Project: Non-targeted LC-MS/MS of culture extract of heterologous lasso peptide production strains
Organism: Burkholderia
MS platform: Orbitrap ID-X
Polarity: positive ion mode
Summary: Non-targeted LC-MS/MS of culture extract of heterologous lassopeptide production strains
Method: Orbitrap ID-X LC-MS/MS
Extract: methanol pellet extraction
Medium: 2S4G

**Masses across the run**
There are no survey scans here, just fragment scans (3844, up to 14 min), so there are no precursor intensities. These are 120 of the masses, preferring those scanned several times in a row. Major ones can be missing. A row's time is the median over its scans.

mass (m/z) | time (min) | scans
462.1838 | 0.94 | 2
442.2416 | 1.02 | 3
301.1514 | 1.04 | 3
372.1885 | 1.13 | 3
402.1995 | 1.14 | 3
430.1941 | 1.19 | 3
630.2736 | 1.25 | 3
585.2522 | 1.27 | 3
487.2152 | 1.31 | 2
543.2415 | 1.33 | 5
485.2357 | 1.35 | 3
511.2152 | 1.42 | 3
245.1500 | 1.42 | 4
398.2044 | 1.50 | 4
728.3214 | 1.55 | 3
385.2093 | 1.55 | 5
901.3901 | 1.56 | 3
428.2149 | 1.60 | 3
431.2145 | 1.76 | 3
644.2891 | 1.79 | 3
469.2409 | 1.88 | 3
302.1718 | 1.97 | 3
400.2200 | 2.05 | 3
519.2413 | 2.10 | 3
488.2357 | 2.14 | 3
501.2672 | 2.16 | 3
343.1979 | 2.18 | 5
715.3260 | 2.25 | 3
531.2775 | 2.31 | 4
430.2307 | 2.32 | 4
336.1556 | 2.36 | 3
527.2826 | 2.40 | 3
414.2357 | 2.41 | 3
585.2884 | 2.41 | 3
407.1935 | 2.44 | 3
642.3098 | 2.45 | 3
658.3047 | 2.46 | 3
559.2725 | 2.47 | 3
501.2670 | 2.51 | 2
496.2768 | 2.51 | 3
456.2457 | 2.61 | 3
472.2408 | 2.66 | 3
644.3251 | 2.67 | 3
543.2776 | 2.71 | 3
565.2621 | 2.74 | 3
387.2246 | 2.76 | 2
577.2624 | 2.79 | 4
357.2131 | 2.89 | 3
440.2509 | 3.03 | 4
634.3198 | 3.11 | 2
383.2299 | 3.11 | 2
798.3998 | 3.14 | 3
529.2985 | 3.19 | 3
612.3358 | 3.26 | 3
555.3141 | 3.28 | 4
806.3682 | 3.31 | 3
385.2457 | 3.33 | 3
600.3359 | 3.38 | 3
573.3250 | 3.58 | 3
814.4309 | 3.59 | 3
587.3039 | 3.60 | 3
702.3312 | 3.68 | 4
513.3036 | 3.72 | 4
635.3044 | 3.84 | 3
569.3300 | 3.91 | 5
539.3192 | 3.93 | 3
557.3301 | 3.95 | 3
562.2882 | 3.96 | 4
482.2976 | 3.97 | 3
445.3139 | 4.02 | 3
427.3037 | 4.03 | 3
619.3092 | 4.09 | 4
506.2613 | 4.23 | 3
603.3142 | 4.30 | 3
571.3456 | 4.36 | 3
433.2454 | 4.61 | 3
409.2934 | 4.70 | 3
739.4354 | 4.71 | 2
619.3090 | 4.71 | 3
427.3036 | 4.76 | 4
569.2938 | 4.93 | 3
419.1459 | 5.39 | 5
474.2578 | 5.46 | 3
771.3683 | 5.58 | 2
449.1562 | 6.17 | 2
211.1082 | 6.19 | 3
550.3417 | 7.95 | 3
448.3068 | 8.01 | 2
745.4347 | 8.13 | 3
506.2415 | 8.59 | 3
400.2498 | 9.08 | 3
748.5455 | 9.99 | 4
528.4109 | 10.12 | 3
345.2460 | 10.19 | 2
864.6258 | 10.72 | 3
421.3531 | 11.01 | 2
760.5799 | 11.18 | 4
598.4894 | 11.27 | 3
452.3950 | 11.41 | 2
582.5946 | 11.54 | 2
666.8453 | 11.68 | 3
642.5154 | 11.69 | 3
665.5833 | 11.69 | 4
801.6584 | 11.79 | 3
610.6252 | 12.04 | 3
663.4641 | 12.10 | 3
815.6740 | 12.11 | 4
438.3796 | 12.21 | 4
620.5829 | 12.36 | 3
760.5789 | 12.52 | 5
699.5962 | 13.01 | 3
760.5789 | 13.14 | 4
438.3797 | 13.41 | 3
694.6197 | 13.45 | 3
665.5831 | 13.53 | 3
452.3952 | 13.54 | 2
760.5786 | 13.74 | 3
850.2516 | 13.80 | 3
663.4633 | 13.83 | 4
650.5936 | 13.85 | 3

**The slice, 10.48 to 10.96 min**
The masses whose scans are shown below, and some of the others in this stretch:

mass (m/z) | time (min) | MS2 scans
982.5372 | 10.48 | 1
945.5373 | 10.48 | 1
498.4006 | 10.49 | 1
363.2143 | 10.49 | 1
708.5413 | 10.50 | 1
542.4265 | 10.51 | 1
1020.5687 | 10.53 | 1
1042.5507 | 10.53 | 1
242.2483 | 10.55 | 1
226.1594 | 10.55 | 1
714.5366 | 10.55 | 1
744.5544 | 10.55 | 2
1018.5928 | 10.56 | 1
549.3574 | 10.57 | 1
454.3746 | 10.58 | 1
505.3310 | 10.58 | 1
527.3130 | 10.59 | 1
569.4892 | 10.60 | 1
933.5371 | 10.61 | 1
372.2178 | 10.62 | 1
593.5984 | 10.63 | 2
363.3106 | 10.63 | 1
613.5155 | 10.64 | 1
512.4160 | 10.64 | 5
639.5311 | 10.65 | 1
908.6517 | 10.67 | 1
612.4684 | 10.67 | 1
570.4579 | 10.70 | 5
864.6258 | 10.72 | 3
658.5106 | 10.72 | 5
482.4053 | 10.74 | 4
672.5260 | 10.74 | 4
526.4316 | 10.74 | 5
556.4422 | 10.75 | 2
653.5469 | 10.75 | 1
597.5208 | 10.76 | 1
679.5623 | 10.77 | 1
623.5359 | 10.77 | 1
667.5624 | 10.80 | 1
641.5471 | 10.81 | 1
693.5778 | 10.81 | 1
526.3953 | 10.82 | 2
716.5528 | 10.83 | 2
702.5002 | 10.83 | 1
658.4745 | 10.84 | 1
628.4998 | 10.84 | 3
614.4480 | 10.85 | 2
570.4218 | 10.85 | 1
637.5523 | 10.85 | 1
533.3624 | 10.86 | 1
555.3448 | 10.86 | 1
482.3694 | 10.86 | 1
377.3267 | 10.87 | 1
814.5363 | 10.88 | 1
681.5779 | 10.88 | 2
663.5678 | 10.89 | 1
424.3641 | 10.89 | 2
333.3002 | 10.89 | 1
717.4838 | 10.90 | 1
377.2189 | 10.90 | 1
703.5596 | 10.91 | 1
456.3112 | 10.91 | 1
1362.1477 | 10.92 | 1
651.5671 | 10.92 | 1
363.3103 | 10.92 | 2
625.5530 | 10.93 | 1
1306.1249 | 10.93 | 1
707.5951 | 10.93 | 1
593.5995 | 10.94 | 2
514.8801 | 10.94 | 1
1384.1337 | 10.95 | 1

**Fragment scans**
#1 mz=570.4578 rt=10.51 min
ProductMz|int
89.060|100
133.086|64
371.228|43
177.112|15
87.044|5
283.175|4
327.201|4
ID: Ion C29H64NO9+, likely [M+NH4]+ of C29H60O9; structure open. (p = 0.96). Class: Organooxygen compounds.
Chance of each structure for C29H60O9 [M+NH4]+: CCCCCCCCCCCC(C)OCCOCCOCCOCCOCCOCCOCCOCCO, p=0.26; CCCCCCCCCCCCCOCCOCCOCCOCCOCCOCCOCCOCCO, p=0.14; CCCCCCCCCCC(CC)OCCOCCOCCOCCOCCOCCOCCOCCO (in silico), p=0.04; CCCCCCC(CCCCCC)OCCOCCOCCOCCOCCOCCOCCOCCO (in silico), p=0.03; something else, p=0.53
Peak formulas, by exact mass: 371.228: C16H35O9+; 327.201: C14H31O8+; 283.175: C12H27O7+; 177.112: C8H17O4+; 133.086: C6H13O3+; 89.060: C4H9O2+; 87.044: C4H7O2+

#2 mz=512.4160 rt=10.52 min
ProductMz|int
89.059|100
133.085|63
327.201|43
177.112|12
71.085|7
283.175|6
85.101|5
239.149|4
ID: Level 3: related to the [M+NH4]+ ion of Polidocanol, CCCCCCCCCCCCOCCOCCOCCOCCOCCOCCOCCOCCOCCO, with -C4H8O2 (-88.0524 Da). 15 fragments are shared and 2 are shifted. So [M+NH4]+ of C26H54O8. The scaffold is a hypothesis.
Peak formulas, by exact mass: 327.201: C14H31O8+; 283.175: C12H27O7+; 239.149: C10H23O6+; 177.112: C8H17O4+; 133.085: C6H13O3+; 89.059: C4H9O2+; 85.101: C6H13+; 71.085: C5H11+

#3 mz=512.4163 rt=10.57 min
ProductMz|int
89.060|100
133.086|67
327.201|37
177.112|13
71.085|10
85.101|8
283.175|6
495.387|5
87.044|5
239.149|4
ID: Level 3: related to the [M+NH4]+ ion of Polidocanol, CCCCCCCCCCCCOCCOCCOCCOCCOCCOCCOCCOCCOCCO, with -C4H8O2 (-88.0524 Da). 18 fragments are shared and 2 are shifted. Likely C26H54O8, observed as [M+NH4]+. Treat the relationship as a lead only.
Peak formulas, by exact mass: 495.387: C26H55O8+ (loss of NH3); 327.201: C14H31O8+; 283.175: C12H27O7+; 239.149: C10H23O6+; 177.112: C8H17O4+; 133.086: C6H13O3+; 89.060: C4H9O2+; 87.044: C4H7O2+; 85.101: C6H13+; 71.085: C5H11+

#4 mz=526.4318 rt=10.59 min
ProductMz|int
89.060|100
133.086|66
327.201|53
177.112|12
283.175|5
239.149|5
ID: Ion C27H60NO8+, likely [M+NH4]+ of C27H56O8; structure open. (p = 0.99).
Chance of each structure for C27H56O8 [M+NH4]+: CCCCCCCCCCCCCOCCOCCOCCOCCOCCOCCOCCO, p=0.19; CCCCCCCCCCCC(C)OCCOCCOCCOCCOCCOCCOCCO (in silico), p=0.10; something else, p=0.71
Peak formulas, by exact mass: 327.201: C14H31O8+; 283.175: C12H27O7+; 239.149: C10H23O6+

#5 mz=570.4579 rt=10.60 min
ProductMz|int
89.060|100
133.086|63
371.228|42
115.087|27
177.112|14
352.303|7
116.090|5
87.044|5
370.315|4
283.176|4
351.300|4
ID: Ion C29H64NO9+, likely [M+NH4]+ of C29H60O9; structure open. (p = 0.94).
Chance of each structure for C29H60O9 [M+NH4]+: CCCCCCCCCCCC(C)OCCOCCOCCOCCOCCOCCOCCOCCO, p=0.26; CCCCCCCCCCCCCOCCOCCOCCOCCOCCOCCOCCOCCO, p=0.14; CCCCCCCCCCC(CC)OCCOCCOCCOCCOCCOCCOCCOCCO (in silico), p=0.04; CCCCCCC(CCCCCC)OCCOCCOCCOCCOCCOCCOCCOCCO (in silico), p=0.03; something else, p=0.53
Peak formulas, by exact mass: 371.228: C16H35O9+; 283.176: C12H27O7+; 177.112: C8H17O4+; 133.086: C6H13O3+; 89.060: C4H9O2+; 87.044: C4H7O2+

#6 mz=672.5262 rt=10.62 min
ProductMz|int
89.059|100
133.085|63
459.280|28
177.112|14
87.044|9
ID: Ion C34H74NO11+, likely [M+NH4]+ of C34H70O11; structure open. (p = 0.93).
Chance of each structure for C34H70O11 [M+NH4]+: CCCCCCCCCCCCCCOCCOCCOCCOCCOCCOCCOCCOCCOCCOCCO, p=0.28; CCCCCCCCCCCCC(C)OCCOCCOCCOCCOCCOCCOCCOCCOCCOCCO (in silico), p=0.05; something else, p=0.67
Peak formulas, by exact mass: 459.280: C20H43O11+; 177.112: C8H17O4+; 133.085: C6H13O3+; 89.059: C4H9O2+; 87.044: C4H7O2+

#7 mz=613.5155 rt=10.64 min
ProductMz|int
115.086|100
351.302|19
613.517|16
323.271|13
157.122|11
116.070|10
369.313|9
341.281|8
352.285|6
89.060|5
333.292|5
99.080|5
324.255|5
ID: Ion C35H69N2O6+, likely [M+H]+ of C35H68N2O6; structure open. (p = 0.95). Class: Carboxylic acids and derivatives.
Chance of each structure for C35H68N2O6 [M+H]+: CCCCCCCCCCCCCC(O)CC(=O)OC(CCCCCCCCCCC)CC(=O)NC(CCCN)C(=O)O (in silico), p=0.20; something else, p=0.80
Peak formulas, by exact mass: 613.517: C35H69N2O6+ precursor; 369.313: C21H41N2O3+; 352.285: C21H38NO3+; 351.302: C21H39N2O2+; 341.281: C19H37N2O3+; 323.271: C19H35N2O2+; 157.122: C9H17O2+; 116.070: C5H10NO2+; 115.086: C5H11N2O+; 99.080: C6H11O+

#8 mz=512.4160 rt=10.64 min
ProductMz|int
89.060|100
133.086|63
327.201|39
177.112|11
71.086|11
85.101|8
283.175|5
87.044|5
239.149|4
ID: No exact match. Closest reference: Polidocanol, CCCCCCCCCCCCOCCOCCOCCOCCOCCOCCOCCOCCOCCO ([M+NH4]+ 600.4681), shifted by -88.0524 (-C4H8O2). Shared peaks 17, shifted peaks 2. Ion C26H58NO8+, neutral C26H54O8. The formula is firmer than the structure.
Peak formulas, by exact mass: 327.201: C14H31O8+; 283.175: C12H27O7+; 239.149: C10H23O6+; 177.112: C8H17O4+; 133.086: C6H13O3+; 89.060: C4H9O2+; 87.044: C4H7O2+; 85.101: C6H13+; 71.086: C5H11+

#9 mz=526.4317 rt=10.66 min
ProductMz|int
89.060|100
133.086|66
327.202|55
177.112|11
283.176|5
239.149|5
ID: Ion C27H60NO8+, likely [M+NH4]+ of C27H56O8; structure open. (p = 0.99).
Chance of each structure for C27H56O8 [M+NH4]+: CCCCCCCCCCCCCOCCOCCOCCOCCOCCOCCOCCO, p=0.19; CCCCCCCCCCCC(C)OCCOCCOCCOCCOCCOCCOCCO (in silico), p=0.10; something else, p=0.71
Peak formulas, by exact mass: 327.202: C14H31O8+; 283.176: C12H27O7+; 239.149: C10H23O6+

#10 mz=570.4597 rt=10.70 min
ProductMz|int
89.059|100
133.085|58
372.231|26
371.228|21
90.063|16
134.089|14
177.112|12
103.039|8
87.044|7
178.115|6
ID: Ion C29H64NO9+, likely [M+NH4]+ of C29H60O9; structure open. (p = 0.95). Class: Organooxygen compounds.
Chance of each structure for C29H60O9 [M+NH4]+: CCCCCCCCCCCC(C)OCCOCCOCCOCCOCCOCCOCCOCCO, p=0.26; CCCCCCCCCCCCCOCCOCCOCCOCCOCCOCCOCCOCCO, p=0.14; CCCCCCCCCCC(CC)OCCOCCOCCOCCOCCOCCOCCOCCO (in silico), p=0.04; CCCCCCC(CCCCCC)OCCOCCOCCOCCOCCOCCOCCOCCO (in silico), p=0.03; something else, p=0.53
Peak formulas, by exact mass: 371.228: C16H35O9+; 177.112: C8H17O4+; 133.085: C6H13O3+; 103.039: C4H7O3+; 89.059: C4H9O2+; 87.044: C4H7O2+

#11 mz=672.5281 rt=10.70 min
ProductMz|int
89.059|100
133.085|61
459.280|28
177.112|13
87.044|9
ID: Ion C34H74NO11+, likely [M+NH4]+ of C34H70O11; structure open. (p = 0.93).
Chance of each structure for C34H70O11 [M+NH4]+: CCCCCCCCCCCCCCOCCOCCOCCOCCOCCOCCOCCOCCOCCOCCO, p=0.28; CCCCCCCCCCCCC(C)OCCOCCOCCOCCOCCOCCOCCOCCOCCOCCO (in silico), p=0.05; something else, p=0.67
Peak formulas, by exact mass: 459.280: C20H43O11+; 177.112: C8H17O4+; 133.085: C6H13O3+; 89.059: C4H9O2+; 87.044: C4H7O2+

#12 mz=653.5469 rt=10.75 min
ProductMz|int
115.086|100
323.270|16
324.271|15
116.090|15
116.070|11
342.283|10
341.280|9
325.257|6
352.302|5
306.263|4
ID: Ion C38H73N2O6+, likely [M+H]+ of C38H72N2O6; structure open. (p = 0.92).
Chance of each structure for C38H72N2O6 [M+H]+: CCCCCCCCCCCC(CC(=O)NC(CCCN)C(=O)O)OC(=O)CC(O)CCCCCCCC1CC1CCCCCC (in silico), p=0.10; CCCCCCCCCCCC(CC(=O)NC(CCCN)C(=O)O)OC(=O)C(O)CCCCCCCCC1CC1CCCCCC (in silico), p=0.05; something else, p=0.85
Peak formulas, by exact mass: 341.280: C19H37N2O3+; 323.270: C19H35N2O2+; 306.263: C16H36NO4+; 116.070: C5H10NO2+; 115.086: C5H11N2O+

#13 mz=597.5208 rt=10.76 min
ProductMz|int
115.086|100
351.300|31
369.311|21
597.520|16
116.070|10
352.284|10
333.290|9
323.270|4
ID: Ion C35H69N2O5+, likely [M+H]+ of C35H68N2O5; structure open. (p = 0.99).
Chance of each structure for C35H68N2O5 [M+H]+: CCCCCCCCCCCCCC(=O)OC(CCCCCCCCCCCCC)CC(=O)NC(CCCN)C(=O)O (in silico), p=0.16; something else, p=0.84
Peak formulas, by exact mass: 597.520: C35H69N2O5+ precursor; 369.311: C21H41N2O3+; 352.284: C21H38NO3+; 351.300: C21H39N2O2+; 323.270: C19H35N2O2+; 116.070: C5H10NO2+; 115.086: C5H11N2O+

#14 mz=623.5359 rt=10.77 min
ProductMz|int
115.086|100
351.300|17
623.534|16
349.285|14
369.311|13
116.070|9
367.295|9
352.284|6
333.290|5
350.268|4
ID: Ion formula probably C37H71N2O5+. (p = 0.51).
Peak formulas, by exact mass: 623.534: C37H71N2O5+ precursor; 369.311: C21H41N2O3+; 367.295: C21H39N2O3+; 352.284: C21H38NO3+; 351.300: C21H39N2O2+; 350.268: C21H36NO3+; 349.285: C21H37N2O2+; 333.290: C21H37N2O+; 116.070: C5H10NO2+; 115.086: C5H11N2O+

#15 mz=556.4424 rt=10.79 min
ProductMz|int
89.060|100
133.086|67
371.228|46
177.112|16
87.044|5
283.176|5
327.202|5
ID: Likely Octaethylene glycol monododecyl ether, CCCCCCCCCCCCOCCOCCOCCOCCOCCOCCOCCOCCO or a close isomer (C28H58O9, [M+NH4]+). (p = 0.75).
Peak formulas, by exact mass: 371.228: C16H35O9+; 327.202: C14H31O8+; 283.176: C12H27O7+; 177.112: C8H17O4+; 133.086: C6H13O3+; 89.060: C4H9O2+; 87.044: C4H7O2+

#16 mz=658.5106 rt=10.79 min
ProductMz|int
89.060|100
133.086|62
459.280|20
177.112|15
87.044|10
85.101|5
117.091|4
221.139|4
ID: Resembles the [M+NH4]+ spectrum of Polidocanol (CCCCCCCCCCCCOCCOCCOCCOCCOCCOCCOCCOCCOCCO, m/z 600.4681); the precursor differs by +C3H6O. (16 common, 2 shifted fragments) Ion C33H72NO11+, neutral C33H68O11. The scaffold is a hypothesis.
Peak formulas, by exact mass: 221.139: C10H21O5+; 177.112: C8H17O4+; 133.086: C6H13O3+; 117.091: C6H13O2+; 89.060: C4H9O2+; 87.044: C4H7O2+; 85.101: C6H13+

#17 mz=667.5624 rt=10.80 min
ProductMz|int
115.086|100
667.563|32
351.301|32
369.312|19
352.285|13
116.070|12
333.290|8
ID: Ion C39H75N2O6+, likely [M+H]+ of C39H74N2O6; structure open. (p = 0.85).
Chance of each structure for C39H74N2O6 [M+H]+: CCCCCCC=CCCCCCCCC(O)CC(=O)OC(CCCCCCCCCCCCC)CC(=O)NC(CCCN)C(=O)O (in silico), p=0.11; something else, p=0.89
Peak formulas, by exact mass: 667.563: C39H75N2O6+ precursor; 369.312: C21H41N2O3+; 352.285: C21H38NO3+; 351.301: C21H39N2O2+; 333.290: C21H37N2O+; 116.070: C5H10NO2+; 115.086: C5H11N2O+

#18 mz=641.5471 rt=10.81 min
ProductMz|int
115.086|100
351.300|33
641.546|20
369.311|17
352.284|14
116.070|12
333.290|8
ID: Ion C37H73N2O6+, likely [M+H]+ of C37H72N2O6; structure open. (p = 0.96).
Chance of each structure for C37H72N2O6 [M+H]+: CCCCCCCCCCCCCC(O)CC(=O)OC(CCCCCCCCCCCCC)CC(=O)NC(CCCN)C(=O)O (in silico), p=0.12; CC(C)CCCCCCCCCCC(O)CC(=O)OC(CCCCCCCCCCC(C)C)CC(=O)NC(CCCN)C(=O)O (in silico), p=0.05; something else, p=0.83
Peak formulas, by exact mass: 641.546: C37H73N2O6+ precursor; 369.311: C21H41N2O3+; 352.284: C21H38NO3+; 351.300: C21H39N2O2+; 333.290: C21H37N2O+; 116.070: C5H10NO2+; 115.086: C5H11N2O+

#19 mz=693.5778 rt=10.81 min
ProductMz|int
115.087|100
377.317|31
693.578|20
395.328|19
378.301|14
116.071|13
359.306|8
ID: Ion C41H77N2O6+, likely [M+H]+ of C41H76N2O6; structure open. (p = 0.91).
Peak formulas, by exact mass: 693.578: C41H77N2O6+ precursor; 395.328: C23H43N2O3+; 378.301: C23H40NO3+; 377.317: C23H41N2O2+; 359.306: C23H39N2O+; 116.071: C5H10NO2+; 115.087: C5H11N2O+

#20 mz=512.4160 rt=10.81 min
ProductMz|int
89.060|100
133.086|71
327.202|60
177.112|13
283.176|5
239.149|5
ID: Ion C26H58NO8+, likely [M+NH4]+ of C26H54O8; structure open. (p = 0.96).
Peak formulas, by exact mass: 327.202: C14H31O8+; 283.176: C12H27O7+; 239.149: C10H23O6+; 177.112: C8H17O4+; 133.086: C6H13O3+; 89.060: C4H9O2+

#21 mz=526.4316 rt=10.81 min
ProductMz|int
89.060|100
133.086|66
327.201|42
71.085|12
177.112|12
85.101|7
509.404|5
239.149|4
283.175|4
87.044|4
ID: Ion C27H60NO8+, likely [M+NH4]+ of C27H56O8; structure open. (p = 0.98).
Chance of each structure for C27H56O8 [M+NH4]+: CCCCCCCCCCCCCOCCOCCOCCOCCOCCOCCOCCO, p=0.19; CCCCCCCCCCCC(C)OCCOCCOCCOCCOCCOCCOCCO (in silico), p=0.10; something else, p=0.71
Peak formulas, by exact mass: 509.404: C27H57O8+ (loss of NH3); 327.201: C14H31O8+; 283.175: C12H27O7+; 239.149: C10H23O6+; 87.044: C4H7O2+; 85.101: C6H13+; 71.085: C5H11+

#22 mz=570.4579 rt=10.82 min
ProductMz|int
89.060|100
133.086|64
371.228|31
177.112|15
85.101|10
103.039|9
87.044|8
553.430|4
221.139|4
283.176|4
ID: Ion C29H64NO9+, likely [M+NH4]+ of C29H60O9; structure open. (p = 0.95).
Chance of each structure for C29H60O9 [M+NH4]+: CCCCCCCCCCCC(C)OCCOCCOCCOCCOCCOCCOCCOCCO, p=0.26; CCCCCCCCCCCCCOCCOCCOCCOCCOCCOCCOCCOCCO, p=0.14; CCCCCCCCCCC(CC)OCCOCCOCCOCCOCCOCCOCCOCCO (in silico), p=0.04; CCCCCCC(CCCCCC)OCCOCCOCCOCCOCCOCCOCCOCCO (in silico), p=0.03; something else, p=0.53
Peak formulas, by exact mass: 553.430: C29H61O9+ (loss of NH3); 371.228: C16H35O9+; 283.176: C12H27O7+; 221.139: C10H21O5+; 177.112: C8H17O4+; 133.086: C6H13O3+; 103.039: C4H7O3+; 89.060: C4H9O2+; 87.044: C4H7O2+; 85.101: C6H13+

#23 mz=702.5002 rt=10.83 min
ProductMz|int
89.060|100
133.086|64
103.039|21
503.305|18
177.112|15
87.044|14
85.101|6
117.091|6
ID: Ion C34H72NO13+, likely [M+NH4]+ of C34H68O13; structure open. (p = 0.78).
Chance of each structure for C34H68O13 [M+NH4]+: CCCCCCCCCCOCCOCCOCCOCCOCCOCCOCCOCCOCCOCCOCCC(=O)OC, p=0.09; CCCCCCCCCCOCCOCCOCCOCCOCCOCCOCCOCCOCCOCCOCCOC(C)=O, p=0.07; CCCCCCCCCCCC(=O)OCCOCCOCCOCCOCCOCCOCCOCCOCCOCCOCCO, p=0.06; something else, p=0.78
Peak formulas, by exact mass: 503.305: C22H47O12+; 177.112: C8H17O4+; 133.086: C6H13O3+; 117.091: C6H13O2+; 103.039: C4H7O3+; 89.060: C4H9O2+; 87.044: C4H7O2+; 85.101: C6H13+

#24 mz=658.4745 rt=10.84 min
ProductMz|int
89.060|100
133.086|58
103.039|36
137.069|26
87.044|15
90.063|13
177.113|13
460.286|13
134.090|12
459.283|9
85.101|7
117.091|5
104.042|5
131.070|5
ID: The ion is C32H68NO12+. (p = 0.99). Class: Carboxylic acids and derivatives.
Peak formulas, by exact mass: 177.113: C8H17O4+; 133.086: C6H13O3+; 131.070: C6H11O3+; 117.091: C6H13O2+; 103.039: C4H7O3+; 89.060: C4H9O2+; 87.044: C4H7O2+; 85.101: C6H13+

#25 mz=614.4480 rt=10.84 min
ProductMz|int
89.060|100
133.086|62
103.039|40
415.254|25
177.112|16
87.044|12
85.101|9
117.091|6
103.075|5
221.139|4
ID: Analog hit: Polidocanol | CCCCCCCCCCCCOCCOCCOCCOCCOCCOCCOCCOCCOCCO | [M+NH4]+ | delta +13.9793 | +O -H2. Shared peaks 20, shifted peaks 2. So [M+NH4]+ of C30H60O11. The formula is firmer than the structure.
Peak formulas, by exact mass: 415.254: C18H39O10+; 221.139: C10H21O5+; 177.112: C8H17O4+; 133.086: C6H13O3+; 117.091: C6H13O2+; 103.039: C4H7O3+; 89.060: C4H9O2+; 87.044: C4H7O2+; 85.101: C6H13+

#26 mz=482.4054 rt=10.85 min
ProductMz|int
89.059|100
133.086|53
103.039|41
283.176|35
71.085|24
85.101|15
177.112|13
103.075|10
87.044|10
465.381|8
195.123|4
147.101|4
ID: [M+NH4]+ of C25H52O7; a weak lead is CCCCCCCCCCCCCOCCOCCOCCOCCOCCOCCO or something close to it. (p = 0.52). Class: Organooxygen compounds.
Peak formulas, by exact mass: 195.123: C8H19O5+; 147.101: C7H15O3+; 103.075: C5H11O2+; 103.039: C4H7O3+; 87.044: C4H7O2+; 85.101: C6H13+; 71.085: C5H11+

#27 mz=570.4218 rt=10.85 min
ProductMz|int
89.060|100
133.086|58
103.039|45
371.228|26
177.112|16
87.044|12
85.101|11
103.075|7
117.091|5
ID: Ion C28H60NO10+, likely [M+NH4]+ of C28H56O10; structure open. (p = 0.95).
Chance of each structure for C28H56O10 [M+NH4]+: CCCCCCCCCCCCOC(=O)COCCOCCOCCOCCOCCOCCOCCO (in silico), p=0.12; CCCCCCCCCCCCOCCOCCOCCOCCOCCOCCOCCOCC(=O)O, p=0.05; something else, p=0.83
Peak formulas, by exact mass: 371.228: C16H35O9+; 177.112: C8H17O4+; 133.086: C6H13O3+; 117.091: C6H13O2+; 103.075: C5H11O2+; 103.039: C4H7O3+; 89.060: C4H9O2+; 87.044: C4H7O2+; 85.101: C6H13+

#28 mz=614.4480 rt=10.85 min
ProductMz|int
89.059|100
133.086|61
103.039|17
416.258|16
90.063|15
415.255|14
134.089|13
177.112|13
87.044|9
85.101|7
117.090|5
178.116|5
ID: Ion C30H64NO11+, likely [M+NH4]+ of C30H60O11; structure open. (p = 0.90). Class: Carboxylic acids and derivatives.
Chance of each structure for C30H60O11 [M+NH4]+: CCCCCCCCCCCOCCOCCOCCOCCOCCOCCOCCOCCOCCC(=O)O (in silico), p=0.11; CCCCCCCCCCCC(=O)OCCOCCOCCOCCOCCOCCOCCOCCOCCO, p=0.06; CCCCCCCCCCCOCCOCCOCCOCCOCCOCCOCCOCCOCC(=O)OC (in silico), p=0.06; something else, p=0.77
Peak formulas, by exact mass: 415.255: C18H39O10+; 177.112: C8H17O4+; 133.086: C6H13O3+; 117.090: C6H13O2+; 103.039: C4H7O3+; 89.059: C4H9O2+; 87.044: C4H7O2+; 85.101: C6H13+

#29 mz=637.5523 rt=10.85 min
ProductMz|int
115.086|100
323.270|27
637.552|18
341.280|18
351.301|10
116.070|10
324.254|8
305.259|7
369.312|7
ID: Ion C38H73N2O5+, likely [M+H]+ of C38H72N2O5; structure open. (p = 0.98). Class: Carboxylic acids and derivatives.
Chance of each structure for C38H72N2O5 [M+H]+: CCCCCCCCCC=CCCCCCCCC(=O)OC(CCCCCC)CCCCCCC(=O)NC(CCCN)C(=O)O, p=0.10; CCCCCCCC=CCCCCCCCC(=O)OC(CCCCCCCC)CCCCCCC(=O)NC(CCCN)C(=O)O, p=0.08; CCCCCCCCCCCC(CC(=O)NC(CCCN)C(=O)O)OC(=O)CCCCCCCCCC1CC1CCCCCC (in silico), p=0.05; something else, p=0.77
Peak formulas, by exact mass: 637.552: C38H73N2O5+ precursor; 369.312: C21H41N2O3+; 351.301: C21H39N2O2+; 341.280: C19H37N2O3+; 324.254: C19H34NO3+; 323.270: C19H35N2O2+; 305.259: C19H33N2O+; 116.070: C5H10NO2+; 115.086: C5H11N2O+

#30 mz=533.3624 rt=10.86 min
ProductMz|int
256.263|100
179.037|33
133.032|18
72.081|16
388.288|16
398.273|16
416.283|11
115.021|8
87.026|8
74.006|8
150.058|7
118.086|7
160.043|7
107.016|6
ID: Ranked ion formulas (unconfirmed): C27H53N2O6S+, score 0.77. Under C27H53N2O6S+: fragments: 416.283 C22H42NO4S+, 398.273 C22H40NO3S+, 388.288 C21H42NO3S+, 256.263 C16H34NO+, 179.037 C6H11O4S+, 160.043 C6H10NO2S+, 150.058 C5H12NO2S+, 133.032 C5H9O2S+, 118.086 C5H12NO2+, 115.021 C5H7OS+, 107.016 C3H7O2S+, 87.026 C4H7S+, 74.006 C2H4NS+, 72.081 C4H10N+. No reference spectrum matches.

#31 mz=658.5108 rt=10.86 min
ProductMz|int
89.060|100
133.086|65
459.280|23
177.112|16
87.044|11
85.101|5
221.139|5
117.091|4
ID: Level 3: related to the [M+NH4]+ ion of Polidocanol, CCCCCCCCCCCCOCCOCCOCCOCCOCCOCCOCCOCCOCCO, with +C3H6O (+58.0419 Da). 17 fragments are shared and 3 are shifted. That gives C33H68O11 ([M+NH4]+). The link is tentative.
Peak formulas, by exact mass: 221.139: C10H21O5+; 177.112: C8H17O4+; 133.086: C6H13O3+; 117.091: C6H13O2+; 89.060: C4H9O2+; 87.044: C4H7O2+; 85.101: C6H13+

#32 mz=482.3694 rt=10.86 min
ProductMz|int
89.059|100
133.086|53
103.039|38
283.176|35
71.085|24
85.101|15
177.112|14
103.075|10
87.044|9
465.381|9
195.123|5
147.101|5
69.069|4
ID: Ion C24H52NO8+, likely [M+NH4]+ of C24H48O8; structure open. (p = 0.82).
Chance of each structure for C24H48O8 [M+NH4]+: 3,6,9,12,15,18-Hexaoxatriacontanoic acid, CCCCCCCCCCCCOCCOCCOCCOCCOCCOCC(=O)O, p=0.24; something else, p=0.76
Peak formulas, by exact mass: 195.123: C8H19O5+; 177.112: C8H17O4+; 147.101: C7H15O3+; 133.086: C6H13O3+; 103.075: C5H11O2+; 103.039: C4H7O3+; 89.059: C4H9O2+; 87.044: C4H7O2+; 85.101: C6H13+; 71.085: C5H11+; 69.069: C5H9+

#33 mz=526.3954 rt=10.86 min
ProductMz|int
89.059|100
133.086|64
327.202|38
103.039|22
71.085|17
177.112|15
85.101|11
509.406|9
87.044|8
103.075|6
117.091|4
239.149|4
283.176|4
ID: Ion C26H56NO9+, likely [M+NH4]+ of C26H52O9; structure open. (p = 0.97).
Peak formulas, by exact mass: 327.202: C14H31O8+; 283.176: C12H27O7+; 239.149: C10H23O6+; 177.112: C8H17O4+; 133.086: C6H13O3+; 117.091: C6H13O2+; 103.075: C5H11O2+; 103.039: C4H7O3+; 89.059: C4H9O2+; 87.044: C4H7O2+; 85.101: C6H13+; 71.085: C5H11+

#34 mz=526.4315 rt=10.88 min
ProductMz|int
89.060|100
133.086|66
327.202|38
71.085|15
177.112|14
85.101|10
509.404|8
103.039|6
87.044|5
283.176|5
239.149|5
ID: [M+NH4]+ of C27H56O8; a weak lead is CCCCCCCCCCCCCOCCOCCOCCOCCOCCOCCOCCO or something close to it. (p = 0.54). Class: Organooxygen compounds.
Peak formulas, by exact mass: 509.404: C27H57O8+ (loss of NH3); 327.202: C14H31O8+; 283.176: C12H27O7+; 239.149: C10H23O6+; 103.039: C4H7O3+; 87.044: C4H7O2+; 85.101: C6H13+; 71.085: C5H11+

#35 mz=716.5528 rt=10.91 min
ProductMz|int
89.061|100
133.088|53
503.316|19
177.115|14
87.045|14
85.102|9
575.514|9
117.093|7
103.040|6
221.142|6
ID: Ion formula probably C36H78NO12+. This scan alone may not settle the call.

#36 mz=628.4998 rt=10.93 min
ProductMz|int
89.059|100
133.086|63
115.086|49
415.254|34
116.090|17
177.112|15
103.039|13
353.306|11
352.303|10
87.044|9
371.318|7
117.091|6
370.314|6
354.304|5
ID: [M+NH4]+ of C32H66O10; a weak lead is CCCCCCCCCCCCCCOCCOCCOCCOCCOCCOCCOCCOCCOCCO or something close to it. (p = 0.59). Class: Organooxygen compounds.
Peak formulas, by exact mass: 415.254: C18H39O10+; 177.112: C8H17O4+; 133.086: C6H13O3+; 103.039: C4H7O3+; 89.059: C4H9O2+; 87.044: C4H7O2+

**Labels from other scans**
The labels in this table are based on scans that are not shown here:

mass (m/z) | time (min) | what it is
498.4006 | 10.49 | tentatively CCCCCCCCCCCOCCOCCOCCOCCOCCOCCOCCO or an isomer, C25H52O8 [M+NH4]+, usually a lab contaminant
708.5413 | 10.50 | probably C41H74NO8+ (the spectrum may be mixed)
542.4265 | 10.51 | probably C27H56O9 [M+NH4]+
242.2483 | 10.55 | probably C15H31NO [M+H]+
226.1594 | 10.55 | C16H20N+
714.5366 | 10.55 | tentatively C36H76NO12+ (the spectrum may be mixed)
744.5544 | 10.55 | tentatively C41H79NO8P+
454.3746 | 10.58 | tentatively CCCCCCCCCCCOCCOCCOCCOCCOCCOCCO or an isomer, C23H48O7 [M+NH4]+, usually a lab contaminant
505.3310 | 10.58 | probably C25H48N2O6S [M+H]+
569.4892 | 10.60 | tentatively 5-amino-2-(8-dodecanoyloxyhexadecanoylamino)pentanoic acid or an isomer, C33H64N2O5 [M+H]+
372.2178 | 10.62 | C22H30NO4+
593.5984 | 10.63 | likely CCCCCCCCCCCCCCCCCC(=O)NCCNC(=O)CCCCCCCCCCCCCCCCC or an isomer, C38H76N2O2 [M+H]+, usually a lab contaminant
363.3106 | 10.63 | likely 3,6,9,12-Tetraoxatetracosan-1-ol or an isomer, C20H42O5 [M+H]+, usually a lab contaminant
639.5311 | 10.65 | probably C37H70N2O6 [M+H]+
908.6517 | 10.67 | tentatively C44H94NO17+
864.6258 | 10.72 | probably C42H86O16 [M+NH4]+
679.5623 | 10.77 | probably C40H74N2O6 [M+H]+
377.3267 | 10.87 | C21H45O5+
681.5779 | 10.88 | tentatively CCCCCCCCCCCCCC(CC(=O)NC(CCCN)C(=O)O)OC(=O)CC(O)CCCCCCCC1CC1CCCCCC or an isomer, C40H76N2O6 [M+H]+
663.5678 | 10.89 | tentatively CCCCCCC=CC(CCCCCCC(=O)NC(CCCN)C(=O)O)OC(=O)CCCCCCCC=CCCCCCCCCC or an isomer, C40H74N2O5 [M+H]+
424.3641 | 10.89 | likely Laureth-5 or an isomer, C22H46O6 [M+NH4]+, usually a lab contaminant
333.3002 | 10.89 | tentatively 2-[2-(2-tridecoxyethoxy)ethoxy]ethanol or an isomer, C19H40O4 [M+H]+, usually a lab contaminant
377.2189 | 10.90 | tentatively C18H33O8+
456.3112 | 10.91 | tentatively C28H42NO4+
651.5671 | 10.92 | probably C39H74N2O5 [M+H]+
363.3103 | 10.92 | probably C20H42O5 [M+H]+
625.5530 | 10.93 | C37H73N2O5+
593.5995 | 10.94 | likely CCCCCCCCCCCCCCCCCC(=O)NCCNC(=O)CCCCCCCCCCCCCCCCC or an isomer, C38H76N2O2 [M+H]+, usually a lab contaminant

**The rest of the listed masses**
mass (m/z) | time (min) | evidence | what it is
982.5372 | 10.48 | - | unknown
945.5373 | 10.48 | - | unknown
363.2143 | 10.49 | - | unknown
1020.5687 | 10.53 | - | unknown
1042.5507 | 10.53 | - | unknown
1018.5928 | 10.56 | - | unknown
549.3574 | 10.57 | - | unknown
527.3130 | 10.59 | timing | probably [M+Na]+ of the molecule that gives 505.3310 (C25H48N2O6S)
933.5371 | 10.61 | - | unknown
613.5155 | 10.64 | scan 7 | probably C35H68N2O6 [M+H]+
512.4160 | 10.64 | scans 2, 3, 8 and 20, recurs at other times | probably C26H54O8 [M+NH4]+ (perhaps background, or a peak's tail)
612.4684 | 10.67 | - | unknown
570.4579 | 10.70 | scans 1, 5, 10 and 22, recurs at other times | probably C29H60O9 [M+NH4]+ (perhaps background, or a peak's tail)
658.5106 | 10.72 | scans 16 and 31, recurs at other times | probably C33H68O11 [M+NH4]+ (perhaps background, or a peak's tail)
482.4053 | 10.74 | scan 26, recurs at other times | tentatively CCCCCCCCCCCCCOCCOCCOCCOCCOCCOCCO or an isomer, C25H52O7 [M+NH4]+, usually a lab contaminant (perhaps background, or a peak's tail)
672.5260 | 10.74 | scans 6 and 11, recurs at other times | probably C34H70O11 [M+NH4]+ (perhaps background, or a peak's tail)
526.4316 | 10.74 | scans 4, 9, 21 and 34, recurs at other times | tentatively CCCCCCCCCCCCCOCCOCCOCCOCCOCCOCCOCCO or an isomer, C27H56O8 [M+NH4]+, usually a lab contaminant (perhaps background, or a peak's tail)
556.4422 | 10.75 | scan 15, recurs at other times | likely Octaethylene glycol monododecyl ether or an isomer, C28H58O9 [M+NH4]+, usually a lab contaminant (perhaps background, or a peak's tail)
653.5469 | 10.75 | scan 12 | probably C38H72N2O6 [M+H]+
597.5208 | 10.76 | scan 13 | probably C35H68N2O5 [M+H]+
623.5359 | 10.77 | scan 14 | tentatively C37H71N2O5+
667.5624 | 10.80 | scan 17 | probably C39H74N2O6 [M+H]+
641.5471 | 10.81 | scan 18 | probably C37H72N2O6 [M+H]+
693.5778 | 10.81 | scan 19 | probably C41H76N2O6 [M+H]+
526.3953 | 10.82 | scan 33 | probably C26H52O9 [M+NH4]+
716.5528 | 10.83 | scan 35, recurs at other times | tentatively C36H78NO12+ (perhaps background, or a peak's tail)
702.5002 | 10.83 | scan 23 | probably C34H68O13 [M+NH4]+
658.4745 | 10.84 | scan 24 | C32H68NO12+
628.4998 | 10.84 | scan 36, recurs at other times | tentatively CCCCCCCCCCCCCCOCCOCCOCCOCCOCCOCCOCCOCCOCCO or an isomer, C32H66O10 [M+NH4]+, usually a lab contaminant (perhaps background, or a peak's tail)
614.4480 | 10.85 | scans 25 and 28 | probably C30H60O11 [M+NH4]+
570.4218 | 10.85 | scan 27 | probably C28H56O10 [M+NH4]+
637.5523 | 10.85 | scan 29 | probably C38H72N2O5 [M+H]+
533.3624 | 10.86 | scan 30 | unknown
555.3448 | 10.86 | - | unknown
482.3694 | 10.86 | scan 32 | probably C24H48O8 [M+NH4]+
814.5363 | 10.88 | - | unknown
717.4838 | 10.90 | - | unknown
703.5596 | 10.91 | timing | probably [M+Na]+ of the molecule that gives 681.5779 (C40H76N2O6)
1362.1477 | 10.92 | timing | probably [2M+H]+ of the molecule that gives 681.5779 (C40H76N2O6)
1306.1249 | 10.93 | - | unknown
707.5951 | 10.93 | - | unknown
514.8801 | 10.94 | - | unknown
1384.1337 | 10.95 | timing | probably [2M+Na]+ of the molecule that gives 681.5779 (C40H76N2O6)

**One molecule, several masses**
- At 10.58 min, 2 masses probably come from one molecule, C25H48N2O6S: 505.3310 [M+H]+ and 527.3130 [M+Na]+.
- At 10.88 min, 4 masses probably come from one molecule, tentatively CCCCCCCCCCCCCC(CC(=O)NC(CCCN)C(=O)O)OC(=O)CC(O)CCCCCCCC1CC1CCCCCC or an isomer (C40H76N2O6): 681.5779 [M+H]+, 703.5596 [M+Na]+, 1362.1477 [2M+H]+ and 1384.1337 [2M+Na]+.